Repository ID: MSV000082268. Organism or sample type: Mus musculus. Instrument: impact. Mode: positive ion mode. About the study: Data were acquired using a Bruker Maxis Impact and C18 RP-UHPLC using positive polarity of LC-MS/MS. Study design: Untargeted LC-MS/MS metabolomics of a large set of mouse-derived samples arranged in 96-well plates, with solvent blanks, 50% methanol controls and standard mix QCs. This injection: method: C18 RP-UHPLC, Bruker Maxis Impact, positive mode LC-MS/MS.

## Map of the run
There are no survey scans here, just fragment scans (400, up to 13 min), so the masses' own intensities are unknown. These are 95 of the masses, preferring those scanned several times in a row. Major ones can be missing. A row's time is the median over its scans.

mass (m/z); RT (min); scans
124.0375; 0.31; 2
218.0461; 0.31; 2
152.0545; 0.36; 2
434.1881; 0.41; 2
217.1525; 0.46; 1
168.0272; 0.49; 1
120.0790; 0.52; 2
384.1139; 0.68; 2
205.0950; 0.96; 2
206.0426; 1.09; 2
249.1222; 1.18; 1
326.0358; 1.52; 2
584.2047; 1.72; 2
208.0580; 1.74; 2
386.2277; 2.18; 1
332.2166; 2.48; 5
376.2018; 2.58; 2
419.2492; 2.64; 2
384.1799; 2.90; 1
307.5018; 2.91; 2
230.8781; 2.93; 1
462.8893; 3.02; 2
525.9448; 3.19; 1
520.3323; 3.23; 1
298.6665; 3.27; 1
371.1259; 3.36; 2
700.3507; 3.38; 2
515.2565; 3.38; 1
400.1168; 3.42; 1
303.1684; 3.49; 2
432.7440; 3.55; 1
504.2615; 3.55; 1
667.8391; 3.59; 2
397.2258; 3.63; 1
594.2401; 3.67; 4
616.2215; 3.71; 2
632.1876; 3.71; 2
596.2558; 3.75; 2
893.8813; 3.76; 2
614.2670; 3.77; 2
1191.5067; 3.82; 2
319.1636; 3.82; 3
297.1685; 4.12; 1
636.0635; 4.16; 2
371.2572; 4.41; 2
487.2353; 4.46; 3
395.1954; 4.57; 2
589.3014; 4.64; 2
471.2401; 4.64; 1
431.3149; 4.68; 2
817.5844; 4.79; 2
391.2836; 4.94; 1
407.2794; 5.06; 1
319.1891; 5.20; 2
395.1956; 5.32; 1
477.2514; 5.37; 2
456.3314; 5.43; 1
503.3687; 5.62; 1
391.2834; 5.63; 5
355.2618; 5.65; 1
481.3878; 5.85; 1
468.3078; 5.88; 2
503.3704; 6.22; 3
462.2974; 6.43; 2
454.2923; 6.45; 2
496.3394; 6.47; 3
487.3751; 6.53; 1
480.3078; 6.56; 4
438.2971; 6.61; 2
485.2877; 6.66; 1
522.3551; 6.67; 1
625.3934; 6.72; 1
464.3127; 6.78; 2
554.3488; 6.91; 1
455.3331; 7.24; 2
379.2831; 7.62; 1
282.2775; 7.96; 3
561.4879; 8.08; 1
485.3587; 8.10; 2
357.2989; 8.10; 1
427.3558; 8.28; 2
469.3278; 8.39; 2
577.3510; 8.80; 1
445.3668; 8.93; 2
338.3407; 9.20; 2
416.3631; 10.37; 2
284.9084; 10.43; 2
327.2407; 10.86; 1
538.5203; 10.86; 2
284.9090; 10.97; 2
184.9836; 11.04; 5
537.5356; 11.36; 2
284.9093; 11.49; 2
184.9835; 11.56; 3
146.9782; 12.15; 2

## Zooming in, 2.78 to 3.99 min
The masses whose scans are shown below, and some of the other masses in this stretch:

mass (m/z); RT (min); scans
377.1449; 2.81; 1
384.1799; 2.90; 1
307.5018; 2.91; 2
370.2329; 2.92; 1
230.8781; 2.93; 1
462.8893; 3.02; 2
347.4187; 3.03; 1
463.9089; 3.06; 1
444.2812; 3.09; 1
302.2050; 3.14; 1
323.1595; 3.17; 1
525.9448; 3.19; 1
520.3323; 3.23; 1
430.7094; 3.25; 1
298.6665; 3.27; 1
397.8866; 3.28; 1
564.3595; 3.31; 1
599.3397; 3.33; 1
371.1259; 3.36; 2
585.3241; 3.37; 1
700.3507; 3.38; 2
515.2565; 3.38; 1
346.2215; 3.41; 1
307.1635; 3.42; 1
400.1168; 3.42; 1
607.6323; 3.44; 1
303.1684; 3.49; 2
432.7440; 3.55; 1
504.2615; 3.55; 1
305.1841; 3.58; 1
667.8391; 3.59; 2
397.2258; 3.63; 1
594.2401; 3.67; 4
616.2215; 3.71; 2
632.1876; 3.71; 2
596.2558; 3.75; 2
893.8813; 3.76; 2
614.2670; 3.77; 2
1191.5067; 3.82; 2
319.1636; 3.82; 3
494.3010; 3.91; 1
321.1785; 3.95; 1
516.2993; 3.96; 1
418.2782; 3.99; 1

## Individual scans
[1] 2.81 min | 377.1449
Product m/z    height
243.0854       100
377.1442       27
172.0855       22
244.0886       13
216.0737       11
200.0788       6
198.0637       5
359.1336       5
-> Level 2: Riboflavin | C17H20N4O6 | [M+H]+ | [nH]1c(=O)nc2n(CC(O)C(O)C(O)CO)c3cc(C)c(C)cc3nc-2c1=O No standard was run, so an isomer is possible. Compound class: Organoheterocyclic compounds / Pteridines and derivatives.
Assigned peaks:
- 377.1442 C17H21N4O6+ precursor
- 359.1336 C17H19N4O5+ (H2O lost)
- 200.0788 C11H10N3O+
- 198.0637 C11H8N3O+
- 172.0855 C10H10N3+

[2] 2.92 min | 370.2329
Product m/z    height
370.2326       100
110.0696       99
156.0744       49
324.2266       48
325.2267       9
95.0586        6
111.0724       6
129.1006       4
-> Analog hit: a known compound | CCCCCCCCCCCC(=O)NC(Cc1c[nH]cn1)C(=O)O | [M+H]+ | delta +31.9898 | +O2. 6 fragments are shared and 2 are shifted. Formula C18H31N3O5, [M+H]+. Probably two more oxygens; the site is not known. The link is tentative.
Assigned peaks:
- 370.2326 C18H32N3O5+ precursor
- 324.2266 C17H30N3O3+ (CH2O2 lost)
- 156.0744 C6H10N3O2+
- 110.0696 C5H8N3+
- 95.0586 C5H7N2+

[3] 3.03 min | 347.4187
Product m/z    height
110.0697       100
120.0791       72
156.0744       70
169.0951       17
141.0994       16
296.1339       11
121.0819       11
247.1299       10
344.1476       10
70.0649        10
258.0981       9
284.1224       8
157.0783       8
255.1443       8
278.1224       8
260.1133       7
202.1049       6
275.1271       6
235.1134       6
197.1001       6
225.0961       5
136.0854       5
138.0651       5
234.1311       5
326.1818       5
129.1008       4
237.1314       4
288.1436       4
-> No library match. Formula: undetermined. By mass alone: 120.0791 C8H10N+, 110.0697 C5H8N3+, 70.0649 C4H8N+. Possible markers: 120.0791 (phenylalanine immonium), 110.0697 (histidine immonium).

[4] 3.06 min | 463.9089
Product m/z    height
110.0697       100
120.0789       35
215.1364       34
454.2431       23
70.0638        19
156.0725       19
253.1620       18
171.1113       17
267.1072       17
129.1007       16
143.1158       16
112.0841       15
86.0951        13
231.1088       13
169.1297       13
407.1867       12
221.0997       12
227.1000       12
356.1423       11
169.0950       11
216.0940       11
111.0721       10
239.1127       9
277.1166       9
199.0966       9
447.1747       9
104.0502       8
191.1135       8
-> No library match. Formula: undetermined. By mass alone: 120.0789 C8H10N+, 110.0697 C5H8N3+, 86.0951 C5H12N+, 70.0638 C4H8N+. Possible markers: 120.0789 (phenylalanine immonium), 110.0697 (histidine immonium), 70.0638 (proline immonium).

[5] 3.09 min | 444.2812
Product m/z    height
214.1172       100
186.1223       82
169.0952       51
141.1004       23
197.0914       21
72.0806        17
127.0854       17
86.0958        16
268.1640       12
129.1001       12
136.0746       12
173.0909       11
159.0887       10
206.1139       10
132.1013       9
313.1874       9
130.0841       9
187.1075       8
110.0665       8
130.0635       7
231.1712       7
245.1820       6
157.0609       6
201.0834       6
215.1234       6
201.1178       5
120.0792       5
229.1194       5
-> C20H38N5O6+; most likely C20H37N5O6 as [M+H]+. No structure assigned.
Assigned peaks:
- 313.1874 C19H25N2O2+
- 231.1712 C16H23O+
- 229.1194 C15H17O2+
- 214.1172 C9H16N3O3+
- 197.0914 C12H11N3+•
- 186.1223 C8H16N3O2+
- 173.0909 C7H13N2O3+
- 169.0952 C8H13N2O2+
- 141.1004 C7H13N2O+
- 136.0746 C8H10NO+
- 132.1013 C6H14NO2+
- 130.0841 C6H12NO2+
- 130.0635 C9H8N+
- 129.1001 C6H13N2O+
- 127.0854 C6H11N2O+
- 120.0792 C8H10N+
- 86.0958 C5H12N+
- 72.0806 C4H10N+

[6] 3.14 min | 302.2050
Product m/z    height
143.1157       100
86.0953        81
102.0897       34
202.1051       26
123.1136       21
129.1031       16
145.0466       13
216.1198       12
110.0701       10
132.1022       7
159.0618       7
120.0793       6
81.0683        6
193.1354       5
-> C14H28N3O4+; most likely C14H27N3O4 as [M+H]+. No structure assigned.
Assigned peaks:
- 216.1198 C10H18NO4+ (C4H10N2 lost)
- 202.1051 C9H16NO4+
- 143.1157 C7H15N2O+
- 120.0793 C8H10N+
- 110.0701 C5H8N3+
- 102.0897 C5H12NO+
- 86.0953 C5H12N+
- 81.0683 C6H9+

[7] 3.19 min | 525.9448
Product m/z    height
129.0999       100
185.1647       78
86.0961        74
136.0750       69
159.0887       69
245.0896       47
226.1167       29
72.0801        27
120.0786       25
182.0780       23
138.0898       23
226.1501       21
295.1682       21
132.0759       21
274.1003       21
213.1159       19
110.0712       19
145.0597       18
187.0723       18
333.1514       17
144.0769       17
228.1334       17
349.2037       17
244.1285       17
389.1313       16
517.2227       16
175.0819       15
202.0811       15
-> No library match. Formula: undetermined. By mass alone: 136.0750 C8H10NO+, 86.0961 C5H12N+, 72.0801 C4H10N+. Possible markers: 136.0750 (tyrosine immonium), 86.0961 (leucine or isoleucine immonium).

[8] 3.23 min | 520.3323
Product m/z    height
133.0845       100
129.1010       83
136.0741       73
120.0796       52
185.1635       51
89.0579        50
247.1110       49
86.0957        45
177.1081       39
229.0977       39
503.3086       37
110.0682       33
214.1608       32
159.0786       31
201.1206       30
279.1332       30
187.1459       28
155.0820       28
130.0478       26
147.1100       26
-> Best ion formula, uncertain: C22H50NO12+. This scan alone may not settle the call.
Assigned peaks:
- 229.0977 C18H13+
- 187.1459 C14H19+
- 159.0786 C11H11O+
- 133.0845 C6H13O3+
- 89.0579 C4H9O2+

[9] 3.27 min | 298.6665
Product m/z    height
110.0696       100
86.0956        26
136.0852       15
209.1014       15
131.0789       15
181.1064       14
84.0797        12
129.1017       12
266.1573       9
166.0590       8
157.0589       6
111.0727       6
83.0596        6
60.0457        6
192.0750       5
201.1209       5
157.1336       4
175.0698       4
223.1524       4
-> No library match. Formula: undetermined. By mass alone: 86.0956 C5H12N+, 84.0797 C5H10N+, 83.0596 C4H7N2+. Possible markers: 86.0956 (leucine or isoleucine immonium).

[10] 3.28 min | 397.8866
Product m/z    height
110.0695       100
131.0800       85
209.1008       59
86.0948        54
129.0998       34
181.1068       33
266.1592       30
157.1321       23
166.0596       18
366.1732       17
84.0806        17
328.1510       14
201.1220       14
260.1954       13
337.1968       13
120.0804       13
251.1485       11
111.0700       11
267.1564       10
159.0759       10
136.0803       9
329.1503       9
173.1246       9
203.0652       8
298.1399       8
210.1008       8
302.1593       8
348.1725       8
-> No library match. Formula: undetermined. By mass alone: 131.0800 C5H11N2O2+, 120.0804 C8H10N+, 110.0695 C5H8N3+, 86.0948 C5H12N+, 84.0806 C5H10N+. Possible markers: 110.0695 (histidine immonium), 86.0948 (leucine or isoleucine immonium), 84.0806 (lysine or pipecolate immonium).

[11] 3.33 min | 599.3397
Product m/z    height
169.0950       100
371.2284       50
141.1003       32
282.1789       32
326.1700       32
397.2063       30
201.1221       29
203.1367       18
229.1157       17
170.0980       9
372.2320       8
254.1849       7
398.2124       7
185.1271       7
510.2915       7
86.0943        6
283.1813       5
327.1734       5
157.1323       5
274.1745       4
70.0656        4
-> C27H47N6O9+; most likely C27H46N6O9 as [M+H]+. No structure assigned. Class: Polypeptides.
Assigned peaks:
- 371.2284 C22H31N2O3+
- 282.1789 C14H24N3O3+
- 229.1157 C10H17N2O4+
- 203.1367 C9H19N2O3+
- 201.1221 C9H17N2O3+
- 185.1271 C9H17N2O2+
- 169.0950 C8H13N2O2+
- 157.1323 C8H17N2O+
- 141.1003 C7H13N2O+

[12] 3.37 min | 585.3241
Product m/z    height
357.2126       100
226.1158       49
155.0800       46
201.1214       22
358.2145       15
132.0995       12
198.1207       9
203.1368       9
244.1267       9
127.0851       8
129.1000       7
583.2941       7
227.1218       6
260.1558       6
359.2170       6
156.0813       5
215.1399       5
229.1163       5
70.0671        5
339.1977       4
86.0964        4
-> C26H45N6O9+; most likely C26H44N6O9 as [M+H]+. No structure assigned. Class: Polypeptides.
Assigned peaks:
- 357.2126 C21H29N2O3+
- 244.1267 C10H18N3O4+
- 226.1158 C10H16N3O3+
- 215.1399 C15H19O+
- 203.1368 C9H19N2O3+
- 201.1214 C9H17N2O3+
- 198.1207 C9H16N3O2+
- 155.0800 C7H11N2O2+
- 127.0851 C6H11N2O+
- 86.0964 C5H12N+

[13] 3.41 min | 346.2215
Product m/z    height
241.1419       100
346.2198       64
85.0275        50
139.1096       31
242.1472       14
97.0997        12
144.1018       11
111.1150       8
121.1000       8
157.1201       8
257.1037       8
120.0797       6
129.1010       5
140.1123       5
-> Fragments are those of a acylcarnitine. Mass fits CAR 10:1;O2, C17H31NO6, as [M+H]+.
Assigned peaks:
- 346.2198 C17H32NO6+ precursor
- 241.1419 C13H21O4+
- 157.1201 C9H17O2+
- 139.1096 C9H15O+
- 121.1000 C9H13+
- 120.0797 C8H10N+
- 111.1150 C8H15+
- 97.0997 C7H13+
- 85.0275 C4H5O2+

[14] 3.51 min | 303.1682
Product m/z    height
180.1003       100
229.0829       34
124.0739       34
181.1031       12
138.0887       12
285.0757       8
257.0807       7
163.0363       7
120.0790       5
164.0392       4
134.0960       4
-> The ion is C17H23N2O3+.
Assigned peaks:
- 229.0829 C14H13O3+ (C3H10N2 lost)
- 180.1003 C10H14NO2+
- 163.0363 C9H7O3+
- 134.0960 C9H12N+
- 124.0739 C7H10NO+
- 120.0790 C8H10N+

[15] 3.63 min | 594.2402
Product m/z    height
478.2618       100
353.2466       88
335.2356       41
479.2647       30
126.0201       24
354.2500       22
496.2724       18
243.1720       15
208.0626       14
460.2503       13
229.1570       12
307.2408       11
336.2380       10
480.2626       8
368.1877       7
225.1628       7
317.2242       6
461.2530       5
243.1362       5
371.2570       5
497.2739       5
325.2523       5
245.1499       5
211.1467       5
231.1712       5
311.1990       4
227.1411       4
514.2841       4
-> Level 3: related to the [M+H]+ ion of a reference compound, CC(CCC(=O)NCCS(=O)(=O)O)C1CCC2C3CCC4CC(OS(=O)(=O)O)CCC4(C)C3CC(O)C12C, with +O -H2 (+13.9793 Da). (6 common, 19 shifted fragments) That gives C26H43NO10S2 ([M+H]+). The link is tentative.
Assigned peaks:
- 353.2466 C21H37O2S+
- 245.1499 C16H21O2+
- 243.1720 C17H23O+
- 243.1362 C16H19O2+
- 231.1712 C16H23O+
- 229.1570 C16H21O+
- 227.1411 C16H19O+
- 225.1628 C17H21+
- 211.1467 C16H19+
- 208.0626 C7H14NO4S+
- 126.0201 C2H8NO3S+

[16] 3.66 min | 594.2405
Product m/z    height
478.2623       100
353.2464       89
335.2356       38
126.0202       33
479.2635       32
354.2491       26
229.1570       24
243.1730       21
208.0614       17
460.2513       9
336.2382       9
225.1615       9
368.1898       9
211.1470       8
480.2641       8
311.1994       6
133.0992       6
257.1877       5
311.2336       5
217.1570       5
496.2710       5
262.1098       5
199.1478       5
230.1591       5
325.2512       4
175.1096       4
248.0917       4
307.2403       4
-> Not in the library, but it fragments like a known compound (CC(CCC(=O)NCCS(=O)(=O)O)C1CCC2C3CCC4CC(OS(=O)(=O)O)CCC4(C)C3CC(O)C12C) offset by +13.9793 = +O -H2. 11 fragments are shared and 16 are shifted. Ion C26H44NO10S2+, neutral C26H43NO10S2. Reads as CH2 oxidized to a carbonyl. The formula is firmer than the structure.
Assigned peaks:
- 353.2464 C21H37O2S+
- 257.1877 C18H25O+
- 243.1730 C17H23O+
- 229.1570 C16H21O+
- 225.1615 C17H21+
- 217.1570 C15H21O+
- 211.1470 C16H19+
- 208.0614 C7H14NO4S+
- 175.1096 C12H15O+
- 133.0992 C10H13+
- 126.0202 C2H8NO3S+

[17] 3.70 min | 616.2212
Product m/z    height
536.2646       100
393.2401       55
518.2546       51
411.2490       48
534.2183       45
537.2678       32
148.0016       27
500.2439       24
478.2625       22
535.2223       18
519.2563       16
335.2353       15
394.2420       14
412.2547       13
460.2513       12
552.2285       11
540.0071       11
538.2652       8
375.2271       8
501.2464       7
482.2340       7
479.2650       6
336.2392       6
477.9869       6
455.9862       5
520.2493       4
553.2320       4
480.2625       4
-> Elutes with scan 15, and together they fit one molecule, C26H43NO10S2, as [M+H]+ there and [M+Na]+ here. So this ion is probably C26H43NNaO10S2+.
Assigned peaks:
- 552.2285 C26H41NaO9S+•
- 478.2625 C22H40NO10+

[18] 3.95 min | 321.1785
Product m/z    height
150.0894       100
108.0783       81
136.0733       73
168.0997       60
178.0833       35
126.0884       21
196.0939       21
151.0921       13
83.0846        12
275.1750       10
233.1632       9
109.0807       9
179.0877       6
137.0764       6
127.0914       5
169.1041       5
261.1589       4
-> C17H25N2O4+; most likely C17H24N2O4 as [M+H]+. No structure assigned.
Assigned peaks:
- 233.1632 C14H21N2O+ (C3H4O3 lost)
- 196.0939 C10H14NO3+
- 178.0833 C10H12NO2+
- 168.0997 C9H14NO2+
- 150.0894 C9H12NO+
- 136.0733 C8H10NO+
- 83.0846 C6H11+

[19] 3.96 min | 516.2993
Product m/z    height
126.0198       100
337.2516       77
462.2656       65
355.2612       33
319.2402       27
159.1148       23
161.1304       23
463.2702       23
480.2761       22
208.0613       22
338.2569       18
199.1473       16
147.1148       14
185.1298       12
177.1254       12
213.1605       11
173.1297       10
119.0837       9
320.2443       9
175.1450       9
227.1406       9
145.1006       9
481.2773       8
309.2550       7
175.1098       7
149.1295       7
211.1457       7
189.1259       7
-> [M+H]+ of taurohyocholic acid (C26H45NO7S); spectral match. CC(CCC(=O)NCCS(=O)(=O)O)C1CCC2C3C(O)C(O)C4CC(O)CCC4(C)C3CCC12C. Belongs to Lipids and lipid-like molecules > Steroids and steroid derivatives.
Assigned peaks:
- 480.2761 C26H42NO5S+ (2 H2O lost)
- 462.2656 C26H40NO4S+ (3 H2O lost)
- 337.2516 C21H37OS+
- 309.2550 C23H33+
- 227.1406 C16H19O+
- 213.1605 C16H21+
- 211.1457 C16H19+
- 208.0613 C7H14NO4S+ from *C(C)CCC(=O)NCCS(=O)(=O)O
- 199.1473 C15H19+
- 189.1259 C13H17O+
- 185.1298 C14H17+
- 177.1254 C12H17O+
- 175.1098 C12H15O+
- 173.1297 C13H17+
- 161.1304 C12H17+
- 159.1148 C12H15+
- 147.1148 C11H15+
- 145.1006 C11H13+
- 126.0198 C2H8NO3S+
- 119.0837 C9H11+

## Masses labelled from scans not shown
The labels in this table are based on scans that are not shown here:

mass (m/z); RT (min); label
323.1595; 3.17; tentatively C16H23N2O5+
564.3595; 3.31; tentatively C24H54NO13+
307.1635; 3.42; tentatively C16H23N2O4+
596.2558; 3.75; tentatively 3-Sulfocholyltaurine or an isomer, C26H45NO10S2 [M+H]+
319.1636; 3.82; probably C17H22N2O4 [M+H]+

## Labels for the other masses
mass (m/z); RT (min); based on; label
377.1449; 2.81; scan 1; putatively Riboflavin, C17H20N4O6 [M+H]+
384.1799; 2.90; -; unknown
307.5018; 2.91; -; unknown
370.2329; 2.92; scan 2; probably C18H31N3O5 [M+H]+
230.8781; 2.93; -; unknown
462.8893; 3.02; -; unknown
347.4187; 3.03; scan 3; unknown
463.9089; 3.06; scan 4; unknown
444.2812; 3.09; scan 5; probably C20H37N5O6 [M+H]+
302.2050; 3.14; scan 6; probably C14H27N3O4 [M+H]+
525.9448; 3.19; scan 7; unknown
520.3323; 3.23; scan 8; tentatively C22H50NO12+
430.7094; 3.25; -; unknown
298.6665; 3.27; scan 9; unknown
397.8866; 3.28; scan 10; unknown
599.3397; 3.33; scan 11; probably C27H46N6O9 [M+H]+
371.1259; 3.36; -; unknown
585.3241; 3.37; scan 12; probably C26H44N6O9 [M+H]+
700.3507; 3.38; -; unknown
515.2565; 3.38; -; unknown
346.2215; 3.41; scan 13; CAR 10:1;O2, C17H31NO6 [M+H]+
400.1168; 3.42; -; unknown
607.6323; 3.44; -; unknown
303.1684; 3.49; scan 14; C17H23N2O3+
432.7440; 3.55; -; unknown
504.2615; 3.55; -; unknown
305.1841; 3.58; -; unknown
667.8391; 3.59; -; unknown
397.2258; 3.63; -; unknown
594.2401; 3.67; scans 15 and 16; probably C26H43NO10S2 [M+H]+
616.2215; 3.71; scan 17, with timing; probably [M+Na]+ of the molecule that gives 594.2401 (C26H43NO10S2)
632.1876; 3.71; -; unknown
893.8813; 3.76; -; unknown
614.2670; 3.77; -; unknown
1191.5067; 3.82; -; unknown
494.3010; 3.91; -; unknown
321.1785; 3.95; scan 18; probably C17H24N2O4 [M+H]+
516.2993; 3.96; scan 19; putatively taurohyocholic acid, C26H45NO7S [M+H]+
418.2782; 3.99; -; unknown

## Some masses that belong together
- At 3.67 min, 2 masses probably come from one molecule, C26H43NO10S2: 594.2401 [M+H]+ and 616.2215 [M+Na]+.